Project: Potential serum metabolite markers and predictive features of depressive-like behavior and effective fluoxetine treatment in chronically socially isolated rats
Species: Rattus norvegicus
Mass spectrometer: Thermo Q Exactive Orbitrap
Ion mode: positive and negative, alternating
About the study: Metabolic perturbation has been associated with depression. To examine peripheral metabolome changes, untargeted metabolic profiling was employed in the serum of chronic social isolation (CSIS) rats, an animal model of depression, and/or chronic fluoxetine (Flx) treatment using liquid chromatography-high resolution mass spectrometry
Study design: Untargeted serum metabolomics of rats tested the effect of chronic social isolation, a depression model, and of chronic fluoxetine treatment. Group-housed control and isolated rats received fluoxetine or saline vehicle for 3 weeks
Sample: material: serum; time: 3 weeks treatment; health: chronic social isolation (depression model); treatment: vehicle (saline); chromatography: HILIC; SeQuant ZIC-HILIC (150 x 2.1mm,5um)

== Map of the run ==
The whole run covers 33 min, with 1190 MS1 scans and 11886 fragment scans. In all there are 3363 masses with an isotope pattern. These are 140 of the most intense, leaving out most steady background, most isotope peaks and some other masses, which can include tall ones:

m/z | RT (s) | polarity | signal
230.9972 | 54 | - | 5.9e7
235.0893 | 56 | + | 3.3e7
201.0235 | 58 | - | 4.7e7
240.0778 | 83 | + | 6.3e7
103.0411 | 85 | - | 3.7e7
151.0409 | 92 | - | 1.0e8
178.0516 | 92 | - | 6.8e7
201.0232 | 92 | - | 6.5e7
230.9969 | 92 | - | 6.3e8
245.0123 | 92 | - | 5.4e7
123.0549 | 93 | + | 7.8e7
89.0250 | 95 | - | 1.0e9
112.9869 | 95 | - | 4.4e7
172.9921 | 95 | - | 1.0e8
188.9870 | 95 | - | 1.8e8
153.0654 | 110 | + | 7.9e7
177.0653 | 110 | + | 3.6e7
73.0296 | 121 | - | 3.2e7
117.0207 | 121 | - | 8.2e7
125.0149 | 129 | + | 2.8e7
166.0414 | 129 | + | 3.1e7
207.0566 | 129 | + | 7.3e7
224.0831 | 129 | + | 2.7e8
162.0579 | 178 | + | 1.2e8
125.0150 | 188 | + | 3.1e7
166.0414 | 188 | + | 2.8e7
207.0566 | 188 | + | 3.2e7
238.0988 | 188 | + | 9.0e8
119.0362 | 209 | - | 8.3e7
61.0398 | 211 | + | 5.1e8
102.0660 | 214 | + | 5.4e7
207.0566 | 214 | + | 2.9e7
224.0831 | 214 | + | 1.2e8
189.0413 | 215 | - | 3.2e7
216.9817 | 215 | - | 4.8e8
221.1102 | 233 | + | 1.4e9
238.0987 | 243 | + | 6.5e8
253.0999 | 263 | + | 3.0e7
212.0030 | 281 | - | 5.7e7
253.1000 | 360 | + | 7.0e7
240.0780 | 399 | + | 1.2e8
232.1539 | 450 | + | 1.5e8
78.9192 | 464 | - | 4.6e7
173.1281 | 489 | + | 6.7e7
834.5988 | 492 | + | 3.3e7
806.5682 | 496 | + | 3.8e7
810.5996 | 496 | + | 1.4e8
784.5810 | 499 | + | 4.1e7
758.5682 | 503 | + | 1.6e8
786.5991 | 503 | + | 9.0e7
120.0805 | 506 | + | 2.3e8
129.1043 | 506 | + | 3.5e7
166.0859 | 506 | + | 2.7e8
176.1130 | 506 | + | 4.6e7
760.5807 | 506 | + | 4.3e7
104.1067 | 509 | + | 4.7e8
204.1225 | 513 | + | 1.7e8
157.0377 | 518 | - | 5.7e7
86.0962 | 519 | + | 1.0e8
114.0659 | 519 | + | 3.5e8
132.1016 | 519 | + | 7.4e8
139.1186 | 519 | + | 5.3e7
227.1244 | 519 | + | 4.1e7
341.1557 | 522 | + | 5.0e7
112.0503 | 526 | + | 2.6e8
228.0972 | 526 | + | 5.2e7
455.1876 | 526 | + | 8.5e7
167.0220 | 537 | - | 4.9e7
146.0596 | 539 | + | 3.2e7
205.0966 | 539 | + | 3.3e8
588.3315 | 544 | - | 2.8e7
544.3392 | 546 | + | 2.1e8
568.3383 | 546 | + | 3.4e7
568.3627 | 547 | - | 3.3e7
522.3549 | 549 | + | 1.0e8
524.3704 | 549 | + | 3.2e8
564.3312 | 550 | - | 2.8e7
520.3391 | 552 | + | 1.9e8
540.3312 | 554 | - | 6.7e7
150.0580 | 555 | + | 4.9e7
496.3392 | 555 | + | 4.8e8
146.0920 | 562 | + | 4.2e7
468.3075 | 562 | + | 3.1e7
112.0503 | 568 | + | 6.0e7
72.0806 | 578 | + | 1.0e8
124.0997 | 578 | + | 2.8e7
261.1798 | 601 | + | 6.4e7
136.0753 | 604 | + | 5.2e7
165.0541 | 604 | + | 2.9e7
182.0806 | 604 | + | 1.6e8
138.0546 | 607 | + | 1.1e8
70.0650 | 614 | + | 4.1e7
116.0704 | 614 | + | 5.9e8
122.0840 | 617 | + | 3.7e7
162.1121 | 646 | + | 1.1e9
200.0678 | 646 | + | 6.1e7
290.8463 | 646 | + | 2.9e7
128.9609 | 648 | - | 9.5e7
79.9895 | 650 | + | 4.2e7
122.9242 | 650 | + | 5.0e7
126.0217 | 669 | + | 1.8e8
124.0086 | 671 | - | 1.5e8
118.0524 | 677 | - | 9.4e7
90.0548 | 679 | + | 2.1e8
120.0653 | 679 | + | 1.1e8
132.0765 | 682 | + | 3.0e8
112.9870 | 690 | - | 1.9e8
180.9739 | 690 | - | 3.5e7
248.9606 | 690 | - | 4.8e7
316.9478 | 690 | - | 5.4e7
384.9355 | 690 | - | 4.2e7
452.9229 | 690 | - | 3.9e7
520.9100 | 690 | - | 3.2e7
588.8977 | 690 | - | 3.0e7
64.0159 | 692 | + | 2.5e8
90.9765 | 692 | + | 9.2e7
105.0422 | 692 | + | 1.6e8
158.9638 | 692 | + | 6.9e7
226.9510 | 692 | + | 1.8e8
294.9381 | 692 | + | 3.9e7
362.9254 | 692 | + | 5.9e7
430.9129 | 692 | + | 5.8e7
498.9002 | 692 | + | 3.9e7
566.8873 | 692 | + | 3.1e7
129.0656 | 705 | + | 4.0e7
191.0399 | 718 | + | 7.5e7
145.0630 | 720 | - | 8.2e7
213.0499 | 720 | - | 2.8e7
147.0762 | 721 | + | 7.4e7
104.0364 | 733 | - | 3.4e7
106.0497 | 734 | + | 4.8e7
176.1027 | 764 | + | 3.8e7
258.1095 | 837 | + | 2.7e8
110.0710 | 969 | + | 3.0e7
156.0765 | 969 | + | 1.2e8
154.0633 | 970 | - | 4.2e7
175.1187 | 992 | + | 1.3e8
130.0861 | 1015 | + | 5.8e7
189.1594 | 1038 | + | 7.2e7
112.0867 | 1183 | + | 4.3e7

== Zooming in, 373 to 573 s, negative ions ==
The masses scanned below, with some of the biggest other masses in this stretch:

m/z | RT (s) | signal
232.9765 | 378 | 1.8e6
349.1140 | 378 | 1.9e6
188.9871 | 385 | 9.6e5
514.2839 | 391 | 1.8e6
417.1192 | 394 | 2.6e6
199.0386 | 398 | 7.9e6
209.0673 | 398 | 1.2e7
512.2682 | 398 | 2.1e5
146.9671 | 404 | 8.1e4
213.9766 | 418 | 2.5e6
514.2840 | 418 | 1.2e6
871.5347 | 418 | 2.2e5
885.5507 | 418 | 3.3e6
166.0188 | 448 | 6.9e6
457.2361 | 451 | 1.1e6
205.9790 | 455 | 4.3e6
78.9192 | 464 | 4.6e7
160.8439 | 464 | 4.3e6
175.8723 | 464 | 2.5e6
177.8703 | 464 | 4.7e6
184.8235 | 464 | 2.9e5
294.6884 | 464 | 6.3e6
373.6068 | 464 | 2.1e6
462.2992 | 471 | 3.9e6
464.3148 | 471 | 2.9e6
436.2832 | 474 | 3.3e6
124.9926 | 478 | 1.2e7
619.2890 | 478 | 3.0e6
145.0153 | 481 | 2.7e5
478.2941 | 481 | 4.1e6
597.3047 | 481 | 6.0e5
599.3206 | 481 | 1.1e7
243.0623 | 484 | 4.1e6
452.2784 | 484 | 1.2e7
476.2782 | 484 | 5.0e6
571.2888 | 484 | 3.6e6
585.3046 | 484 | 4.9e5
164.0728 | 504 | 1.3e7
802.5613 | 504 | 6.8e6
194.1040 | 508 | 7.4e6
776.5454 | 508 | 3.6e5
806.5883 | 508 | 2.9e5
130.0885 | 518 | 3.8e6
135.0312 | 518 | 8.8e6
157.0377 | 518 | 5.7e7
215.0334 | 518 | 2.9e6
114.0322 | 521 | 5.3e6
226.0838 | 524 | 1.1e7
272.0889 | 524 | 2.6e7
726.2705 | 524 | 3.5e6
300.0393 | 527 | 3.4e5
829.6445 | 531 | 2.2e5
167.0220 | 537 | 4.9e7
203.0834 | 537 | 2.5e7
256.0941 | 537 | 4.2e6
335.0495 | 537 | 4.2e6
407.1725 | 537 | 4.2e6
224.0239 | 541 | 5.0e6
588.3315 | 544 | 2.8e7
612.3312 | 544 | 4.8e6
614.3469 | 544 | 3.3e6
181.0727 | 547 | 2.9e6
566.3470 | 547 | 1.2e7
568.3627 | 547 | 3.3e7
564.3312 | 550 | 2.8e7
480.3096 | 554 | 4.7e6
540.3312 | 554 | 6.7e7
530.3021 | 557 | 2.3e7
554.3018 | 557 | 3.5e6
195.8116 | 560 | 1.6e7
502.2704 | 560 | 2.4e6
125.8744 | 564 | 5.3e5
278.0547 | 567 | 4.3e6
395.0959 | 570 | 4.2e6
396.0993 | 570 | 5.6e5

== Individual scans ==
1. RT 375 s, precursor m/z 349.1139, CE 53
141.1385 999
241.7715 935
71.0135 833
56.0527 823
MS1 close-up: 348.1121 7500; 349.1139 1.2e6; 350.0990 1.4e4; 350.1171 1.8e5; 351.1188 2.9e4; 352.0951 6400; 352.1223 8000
Best ion formula, uncertain: C14H21O10-. A better scan would help confirm this. Some main peaks are unassigned, so the spectrum may be mixed.

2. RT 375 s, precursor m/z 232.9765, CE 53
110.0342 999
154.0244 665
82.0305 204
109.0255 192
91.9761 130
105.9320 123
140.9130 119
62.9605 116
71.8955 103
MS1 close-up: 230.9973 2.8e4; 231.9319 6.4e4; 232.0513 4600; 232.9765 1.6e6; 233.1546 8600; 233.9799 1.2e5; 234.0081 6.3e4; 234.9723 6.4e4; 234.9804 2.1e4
Best ion formula, uncertain: C7H5O7S-. A better scan would help confirm this. Some main peaks are unassigned, so the spectrum may be mixed.

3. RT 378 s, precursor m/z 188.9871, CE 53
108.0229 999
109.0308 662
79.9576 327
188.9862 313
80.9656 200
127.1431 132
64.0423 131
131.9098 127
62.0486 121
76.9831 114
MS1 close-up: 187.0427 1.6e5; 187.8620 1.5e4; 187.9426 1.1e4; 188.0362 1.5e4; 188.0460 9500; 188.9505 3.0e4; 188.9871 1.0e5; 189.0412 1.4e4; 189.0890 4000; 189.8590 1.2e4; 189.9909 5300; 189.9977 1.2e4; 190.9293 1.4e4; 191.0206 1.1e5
Ion formula C6H5O5S-; adduct and structure open. Likely class: Benzene and substituted derivatives.

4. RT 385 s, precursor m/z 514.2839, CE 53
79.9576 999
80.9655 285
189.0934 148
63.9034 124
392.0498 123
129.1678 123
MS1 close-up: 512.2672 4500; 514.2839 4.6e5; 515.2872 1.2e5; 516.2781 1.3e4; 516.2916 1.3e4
Likely Taurocholic acid, CC(CCC(=O)NCCS(=O)(=O)O)C1CCC2C3C(O)CC4CC(O)CCC4(C)C3CC(O)C12C or a close isomer (C26H45NO7S, [M-H]-). Likely class: Steroids and steroid derivatives.
Possible structures for C26H45NO7S [M-H]- (probability):
  Taurocholic acid, CC(CCC(=O)NCCS(=O)(=O)O)C1CCC2C3C(O)CC4CC(O)CCC4(C)C3CC(O)C12C 30%
  CC(CCC(=O)NCCS(=O)(=O)O)C1CCC2C3(O)CCC4CC(O)CCC4(C)C3CC(O)C12C 6%
  CC(CCC(=O)C(CN)S(=O)(=O)O)C1CCC2C3C(O)CC4CC(O)CCC4(C)C3CC(O)C12C 4%
  CC(CC(=O)NCCS(=O)(=O)O)CC1CCC2C3C(O)CC4CC(O)CCC4(C)C3CC(O)C12C 4%
  CC(CCC(=O)NCCS(=O)(=O)O)C1CCC2C3C(O)CC4(O)CC(O)CCC4(C)C3CCC12C 3%
  other 53%

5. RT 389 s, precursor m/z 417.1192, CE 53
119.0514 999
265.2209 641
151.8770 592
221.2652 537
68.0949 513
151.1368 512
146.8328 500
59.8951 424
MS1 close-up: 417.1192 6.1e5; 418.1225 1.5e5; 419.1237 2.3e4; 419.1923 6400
Ion formula C21H21O9-; adduct and structure open. A better scan would help confirm this. Some main peaks are unassigned, so the spectrum may be mixed.

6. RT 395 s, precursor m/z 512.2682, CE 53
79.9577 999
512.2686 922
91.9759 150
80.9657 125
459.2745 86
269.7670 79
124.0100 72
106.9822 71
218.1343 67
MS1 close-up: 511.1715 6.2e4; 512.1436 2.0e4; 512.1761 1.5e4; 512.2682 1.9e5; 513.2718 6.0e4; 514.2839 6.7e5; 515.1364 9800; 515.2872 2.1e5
Likely formula C26H43NO7S ([M-H]-, ion C26H42NO7S-). Likely class: Steroids and steroid derivatives.
Possible structures for C26H43NO7S [M-H]- (probability):
  CC(C=CC(=O)NCCS(=O)(=O)O)C1CCC2C3C(O)C(O)C4CC(O)CCC4(C)C3CCC12C 9%
  CC(CCC(=O)NCCS(=O)(=O)O)C1CCC2C3C(O)C=C4CC(O)CCC4(C)C3CC(O)C12C (in silico) 4%
  other 87%

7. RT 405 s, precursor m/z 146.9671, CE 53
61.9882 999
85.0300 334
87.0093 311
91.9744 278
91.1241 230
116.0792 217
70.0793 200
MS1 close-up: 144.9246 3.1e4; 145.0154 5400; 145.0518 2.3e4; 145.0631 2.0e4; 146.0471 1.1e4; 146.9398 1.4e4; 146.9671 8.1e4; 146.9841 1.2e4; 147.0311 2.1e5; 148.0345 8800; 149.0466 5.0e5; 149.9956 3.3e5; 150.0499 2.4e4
No formula scored well. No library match. The spectrum may be mixed.

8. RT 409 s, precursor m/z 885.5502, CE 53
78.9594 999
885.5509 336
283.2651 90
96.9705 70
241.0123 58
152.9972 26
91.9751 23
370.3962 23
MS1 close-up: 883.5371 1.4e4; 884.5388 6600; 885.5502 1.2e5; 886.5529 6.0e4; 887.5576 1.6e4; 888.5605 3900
Probably PI 38:4, C47H83O13P, as [M-H]-.

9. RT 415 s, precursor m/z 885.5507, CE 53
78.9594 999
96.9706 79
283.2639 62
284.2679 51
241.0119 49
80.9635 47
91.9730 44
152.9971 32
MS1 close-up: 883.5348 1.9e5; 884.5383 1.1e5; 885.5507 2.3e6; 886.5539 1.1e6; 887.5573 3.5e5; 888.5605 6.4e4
Probably PI 38:4, C47H83O13P, as [M-H]-.

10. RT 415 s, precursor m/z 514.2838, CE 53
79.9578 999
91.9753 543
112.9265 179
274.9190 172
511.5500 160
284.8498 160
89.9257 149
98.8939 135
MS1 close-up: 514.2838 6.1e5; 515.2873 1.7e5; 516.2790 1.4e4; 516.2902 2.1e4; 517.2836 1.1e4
Best ion formula, uncertain: C26H44NO7S-.

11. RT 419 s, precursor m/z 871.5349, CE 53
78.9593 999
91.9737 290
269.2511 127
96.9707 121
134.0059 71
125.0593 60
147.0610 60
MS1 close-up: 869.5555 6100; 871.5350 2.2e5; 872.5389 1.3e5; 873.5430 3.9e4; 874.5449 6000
Likely formula C46H81O13P ([M-H]-, ion C46H80O13P-).

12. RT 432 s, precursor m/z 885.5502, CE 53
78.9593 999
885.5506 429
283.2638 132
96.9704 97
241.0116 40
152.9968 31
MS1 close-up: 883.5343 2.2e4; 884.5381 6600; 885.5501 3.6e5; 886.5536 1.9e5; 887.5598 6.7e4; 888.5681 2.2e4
Fragments: 96.9704 H2O4P-, 78.9593 O3P-. Probably PI 38:4, C47H83O13P, as [M-H]-.

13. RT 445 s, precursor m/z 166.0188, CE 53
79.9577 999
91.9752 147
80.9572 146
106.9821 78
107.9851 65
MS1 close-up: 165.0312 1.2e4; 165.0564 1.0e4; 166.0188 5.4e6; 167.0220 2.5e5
Likely inorganic or metal-containing ion. A better scan would help confirm this.

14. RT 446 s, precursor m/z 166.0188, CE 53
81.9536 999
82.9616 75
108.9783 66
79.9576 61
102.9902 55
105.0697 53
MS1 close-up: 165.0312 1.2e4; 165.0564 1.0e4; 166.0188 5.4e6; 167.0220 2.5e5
Likely inorganic or metal-containing ion.

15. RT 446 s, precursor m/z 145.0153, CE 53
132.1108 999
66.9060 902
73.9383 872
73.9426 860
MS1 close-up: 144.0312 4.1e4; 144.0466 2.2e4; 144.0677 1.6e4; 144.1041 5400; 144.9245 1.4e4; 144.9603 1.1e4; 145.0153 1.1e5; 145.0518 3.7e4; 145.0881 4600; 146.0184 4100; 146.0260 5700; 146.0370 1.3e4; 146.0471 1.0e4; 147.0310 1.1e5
Likely inorganic or metal-containing ion.

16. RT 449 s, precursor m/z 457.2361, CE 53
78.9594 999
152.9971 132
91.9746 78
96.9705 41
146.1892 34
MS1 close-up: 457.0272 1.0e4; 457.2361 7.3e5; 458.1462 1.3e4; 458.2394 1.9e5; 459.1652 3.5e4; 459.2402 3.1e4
A weak lead: LPA 20:4, C23H39O7P, [M-H]-. A better scan would help confirm this.

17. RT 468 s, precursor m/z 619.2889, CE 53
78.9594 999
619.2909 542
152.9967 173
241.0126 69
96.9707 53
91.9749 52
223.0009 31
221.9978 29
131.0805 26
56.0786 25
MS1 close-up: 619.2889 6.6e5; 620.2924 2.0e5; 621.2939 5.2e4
Assigned ions: 152.9967 C3H6O5P-, 78.9594 O3P-. A weak lead: LPI 20:4, C29H49O12P, [M-H]-.

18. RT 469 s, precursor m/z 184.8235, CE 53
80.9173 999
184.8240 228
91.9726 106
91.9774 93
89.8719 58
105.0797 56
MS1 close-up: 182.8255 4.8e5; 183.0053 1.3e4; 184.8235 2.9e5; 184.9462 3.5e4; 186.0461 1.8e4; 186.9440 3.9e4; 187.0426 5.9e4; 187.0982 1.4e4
Likely inorganic or metal-containing ion.

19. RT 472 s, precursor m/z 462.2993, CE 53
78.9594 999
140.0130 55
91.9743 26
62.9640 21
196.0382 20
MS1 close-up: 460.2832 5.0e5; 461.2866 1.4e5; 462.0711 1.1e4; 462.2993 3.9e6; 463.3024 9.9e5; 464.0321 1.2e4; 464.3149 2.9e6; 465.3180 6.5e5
Fragment formulas: 140.0130 C2H7NO4P-, 78.9594 O3P-. Probably LPE O-18:2, C23H46NO6P, as [M-H]-.

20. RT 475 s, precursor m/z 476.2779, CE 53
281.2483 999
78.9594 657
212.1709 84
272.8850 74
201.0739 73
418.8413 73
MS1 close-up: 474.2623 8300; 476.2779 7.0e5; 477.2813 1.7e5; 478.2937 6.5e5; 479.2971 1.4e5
Best ion formula, uncertain: C23H43NO7P-. A better scan would help confirm this.

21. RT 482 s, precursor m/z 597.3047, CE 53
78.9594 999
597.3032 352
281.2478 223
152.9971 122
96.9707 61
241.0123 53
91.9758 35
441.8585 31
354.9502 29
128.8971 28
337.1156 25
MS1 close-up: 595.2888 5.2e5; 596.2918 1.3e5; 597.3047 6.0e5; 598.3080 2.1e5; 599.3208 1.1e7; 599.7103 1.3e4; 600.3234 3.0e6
Peaks explained: 241.0123 C6H10O8P-, 152.9971 C3H6O5P-, 96.9707 H2O4P-, 78.9594 O3P-. Fragments are those of a lysophosphatidylinositol. Mass fits LPI 18:1, C27H51O12P, as [M-H]-. The chain is known only by its carbons and double bonds.

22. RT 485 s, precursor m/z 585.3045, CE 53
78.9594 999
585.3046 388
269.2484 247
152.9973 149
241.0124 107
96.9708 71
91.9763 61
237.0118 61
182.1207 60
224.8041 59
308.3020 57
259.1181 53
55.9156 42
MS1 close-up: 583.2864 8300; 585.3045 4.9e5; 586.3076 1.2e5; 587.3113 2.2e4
Assigned product ions: 241.0124 C6H10O8P-, 96.9708 H2O4P-, 78.9594 O3P-. LPI 17:0, C26H51O12P, [M-H]-; lysophosphatidylinositol by its class-specific fragments.

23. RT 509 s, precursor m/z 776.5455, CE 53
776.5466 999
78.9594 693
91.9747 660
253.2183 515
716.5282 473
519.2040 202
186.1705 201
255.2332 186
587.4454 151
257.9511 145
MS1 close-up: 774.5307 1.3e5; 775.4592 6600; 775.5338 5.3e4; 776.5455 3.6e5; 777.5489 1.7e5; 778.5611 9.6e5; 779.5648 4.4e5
phosphatidylcholine; PC 16:0_16:1; C40H78NO8P; [M+HCOO]-.

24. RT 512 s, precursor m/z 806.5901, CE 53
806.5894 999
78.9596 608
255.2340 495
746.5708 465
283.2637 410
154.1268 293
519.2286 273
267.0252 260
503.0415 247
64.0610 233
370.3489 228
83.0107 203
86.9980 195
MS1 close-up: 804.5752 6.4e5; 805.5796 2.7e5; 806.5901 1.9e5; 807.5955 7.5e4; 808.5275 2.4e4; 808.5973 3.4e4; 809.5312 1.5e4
[M+HCOO]- of PC 16:0_18:0, C42H84NO8P (rule-based lipid annotation).

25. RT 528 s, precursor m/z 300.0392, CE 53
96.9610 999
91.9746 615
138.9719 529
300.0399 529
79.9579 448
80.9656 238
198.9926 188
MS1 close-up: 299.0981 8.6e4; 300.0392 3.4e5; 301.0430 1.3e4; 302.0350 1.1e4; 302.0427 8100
Likely formula C8H15NO9S ([M-H]-, ion C8H14NO9S-). Likely class: Organooxygen compounds.
Possible structures for C8H15NO9S [M-H]- (probability):
  N-Acetylglucosamine 6-sulfate, CC(=O)NC1C(O)OC(COS(=O)(=O)O)C(O)C1O 42%
  CC(=O)NC1C(O)OC(CO)C(OS(=O)(=O)O)C1O 23%
  N-acetyl-d-galactosamine 4-sulfate, CC(=O)NC(C=O)C(O)C(OS(=O)(=O)O)C(O)CO 5%
  N-Acetylgalactosamine 6-sulfate, CC(=O)NC(C=O)C(O)C(O)C(O)COS(=O)(=O)O 5%
  other 25%

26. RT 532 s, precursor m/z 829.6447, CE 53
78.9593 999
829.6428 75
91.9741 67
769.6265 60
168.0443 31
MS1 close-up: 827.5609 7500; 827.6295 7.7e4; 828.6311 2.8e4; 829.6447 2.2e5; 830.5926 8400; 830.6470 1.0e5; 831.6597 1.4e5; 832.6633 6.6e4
Lipid SM 40:2;O2 (C45H89N2O6P, [M+HCOO]-); chains and positions are not fixed.

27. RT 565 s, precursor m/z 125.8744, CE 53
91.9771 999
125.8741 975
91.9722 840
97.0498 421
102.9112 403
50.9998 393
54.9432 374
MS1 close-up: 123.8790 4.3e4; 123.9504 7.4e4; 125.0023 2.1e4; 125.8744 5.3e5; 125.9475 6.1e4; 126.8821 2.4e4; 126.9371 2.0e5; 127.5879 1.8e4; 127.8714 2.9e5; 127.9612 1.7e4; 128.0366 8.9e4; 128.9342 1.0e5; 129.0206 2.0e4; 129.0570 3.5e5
Likely inorganic or metal-containing ion.

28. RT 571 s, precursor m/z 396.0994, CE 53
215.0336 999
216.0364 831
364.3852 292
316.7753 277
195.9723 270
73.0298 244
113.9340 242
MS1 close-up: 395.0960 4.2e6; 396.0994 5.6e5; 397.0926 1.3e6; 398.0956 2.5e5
Losses from the precursor: C6H12O6 to 216.0364. No formula scored well. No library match.

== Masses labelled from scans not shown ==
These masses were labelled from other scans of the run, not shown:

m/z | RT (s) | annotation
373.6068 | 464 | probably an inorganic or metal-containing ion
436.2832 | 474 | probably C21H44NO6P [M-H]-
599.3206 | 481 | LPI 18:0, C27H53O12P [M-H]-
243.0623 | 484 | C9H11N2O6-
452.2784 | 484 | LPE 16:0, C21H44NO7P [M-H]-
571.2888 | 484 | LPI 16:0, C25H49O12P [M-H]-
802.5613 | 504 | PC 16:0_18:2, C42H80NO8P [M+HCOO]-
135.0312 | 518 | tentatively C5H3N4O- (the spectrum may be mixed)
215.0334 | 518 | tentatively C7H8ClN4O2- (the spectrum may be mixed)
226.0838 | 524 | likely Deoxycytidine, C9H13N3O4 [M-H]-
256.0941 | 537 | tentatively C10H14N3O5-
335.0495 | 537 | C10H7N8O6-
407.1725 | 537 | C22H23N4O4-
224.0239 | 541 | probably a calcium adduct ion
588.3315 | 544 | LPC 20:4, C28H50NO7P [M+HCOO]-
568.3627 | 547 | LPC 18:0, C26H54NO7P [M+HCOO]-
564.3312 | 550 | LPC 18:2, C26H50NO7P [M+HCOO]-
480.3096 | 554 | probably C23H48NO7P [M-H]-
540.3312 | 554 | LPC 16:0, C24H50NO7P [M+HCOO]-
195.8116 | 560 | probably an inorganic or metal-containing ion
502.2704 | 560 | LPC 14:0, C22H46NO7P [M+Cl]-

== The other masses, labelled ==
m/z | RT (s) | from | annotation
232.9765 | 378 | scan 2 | tentatively C7H5O7S- (the spectrum may be mixed)
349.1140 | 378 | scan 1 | tentatively C14H21O10- (the spectrum may be mixed)
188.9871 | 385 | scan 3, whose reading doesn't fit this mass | unknown
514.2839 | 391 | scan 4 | likely Taurocholic acid or an isomer, C26H45NO7S [M-H]-
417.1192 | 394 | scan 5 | probably C21H21O9- (the spectrum may be mixed)
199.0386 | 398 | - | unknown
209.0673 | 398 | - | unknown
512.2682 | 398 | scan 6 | probably C26H43NO7S [M-H]-
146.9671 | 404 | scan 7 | unknown
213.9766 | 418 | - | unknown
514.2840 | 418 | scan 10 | tentatively C26H44NO7S-
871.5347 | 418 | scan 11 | probably C46H81O13P [M-H]-
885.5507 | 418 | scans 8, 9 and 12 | likely PI 38:4, C47H83O13P [M-H]-
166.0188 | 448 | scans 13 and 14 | probably an inorganic or metal-containing ion
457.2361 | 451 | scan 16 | tentatively LPA 20:4, C23H39O7P [M-H]-
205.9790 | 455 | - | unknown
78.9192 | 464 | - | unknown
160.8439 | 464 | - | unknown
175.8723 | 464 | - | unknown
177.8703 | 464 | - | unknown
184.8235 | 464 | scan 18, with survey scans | probably an isotope peak of 182.8256
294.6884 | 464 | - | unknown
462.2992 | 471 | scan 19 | likely LPE O-18:2, C23H46NO6P [M-H]-
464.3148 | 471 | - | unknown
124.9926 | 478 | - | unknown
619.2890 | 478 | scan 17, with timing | tentatively LPI 20:4, C29H49O12P [M-H]-, though it may just be [M+Na-2H]- of the molecule that gives 597.3047 (LPI 18:1)
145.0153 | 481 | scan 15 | probably an inorganic or metal-containing ion
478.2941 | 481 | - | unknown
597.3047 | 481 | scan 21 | LPI 18:1, C27H51O12P [M-H]-
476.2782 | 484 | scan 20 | tentatively C23H43NO7P-
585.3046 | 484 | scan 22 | LPI 17:0, C26H51O12P [M-H]-
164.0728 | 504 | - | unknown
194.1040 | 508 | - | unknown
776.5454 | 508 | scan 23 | PC 16:0_16:1, C40H78NO8P [M+HCOO]-
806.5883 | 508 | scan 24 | PC 16:0_18:0, C42H84NO8P [M+HCOO]-
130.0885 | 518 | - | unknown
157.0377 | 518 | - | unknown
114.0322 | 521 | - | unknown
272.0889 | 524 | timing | probably [M+HCOO]- of the molecule that gives 226.0838 (likely Deoxycytidine)
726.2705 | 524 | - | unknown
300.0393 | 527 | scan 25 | probably C8H15NO9S [M-H]-
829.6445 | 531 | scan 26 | SM 40:2;O2, C45H89N2O6P [M+HCOO]-
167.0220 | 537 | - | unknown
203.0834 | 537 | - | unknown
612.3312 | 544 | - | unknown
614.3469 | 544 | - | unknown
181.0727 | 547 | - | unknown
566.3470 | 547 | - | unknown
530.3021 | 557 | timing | probably [M+Cl]- of the molecule that gives 540.3312 (LPC 16:0)
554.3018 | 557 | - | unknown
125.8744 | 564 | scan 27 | probably an inorganic or metal-containing ion
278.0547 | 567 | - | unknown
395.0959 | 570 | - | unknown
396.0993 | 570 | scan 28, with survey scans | probably an isotope peak of 395.0959

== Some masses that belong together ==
- At 524 s, 2 masses probably come from one molecule, likely Deoxycytidine (C9H13N3O4): 226.0838 [M-H]- and 272.0889 [M+HCOO]-.
- At 554 s, 2 masses probably come from one molecule, LPC 16:0 (C24H50NO7P): 540.3312 [M+HCOO]- and 530.3021 [M+Cl]-.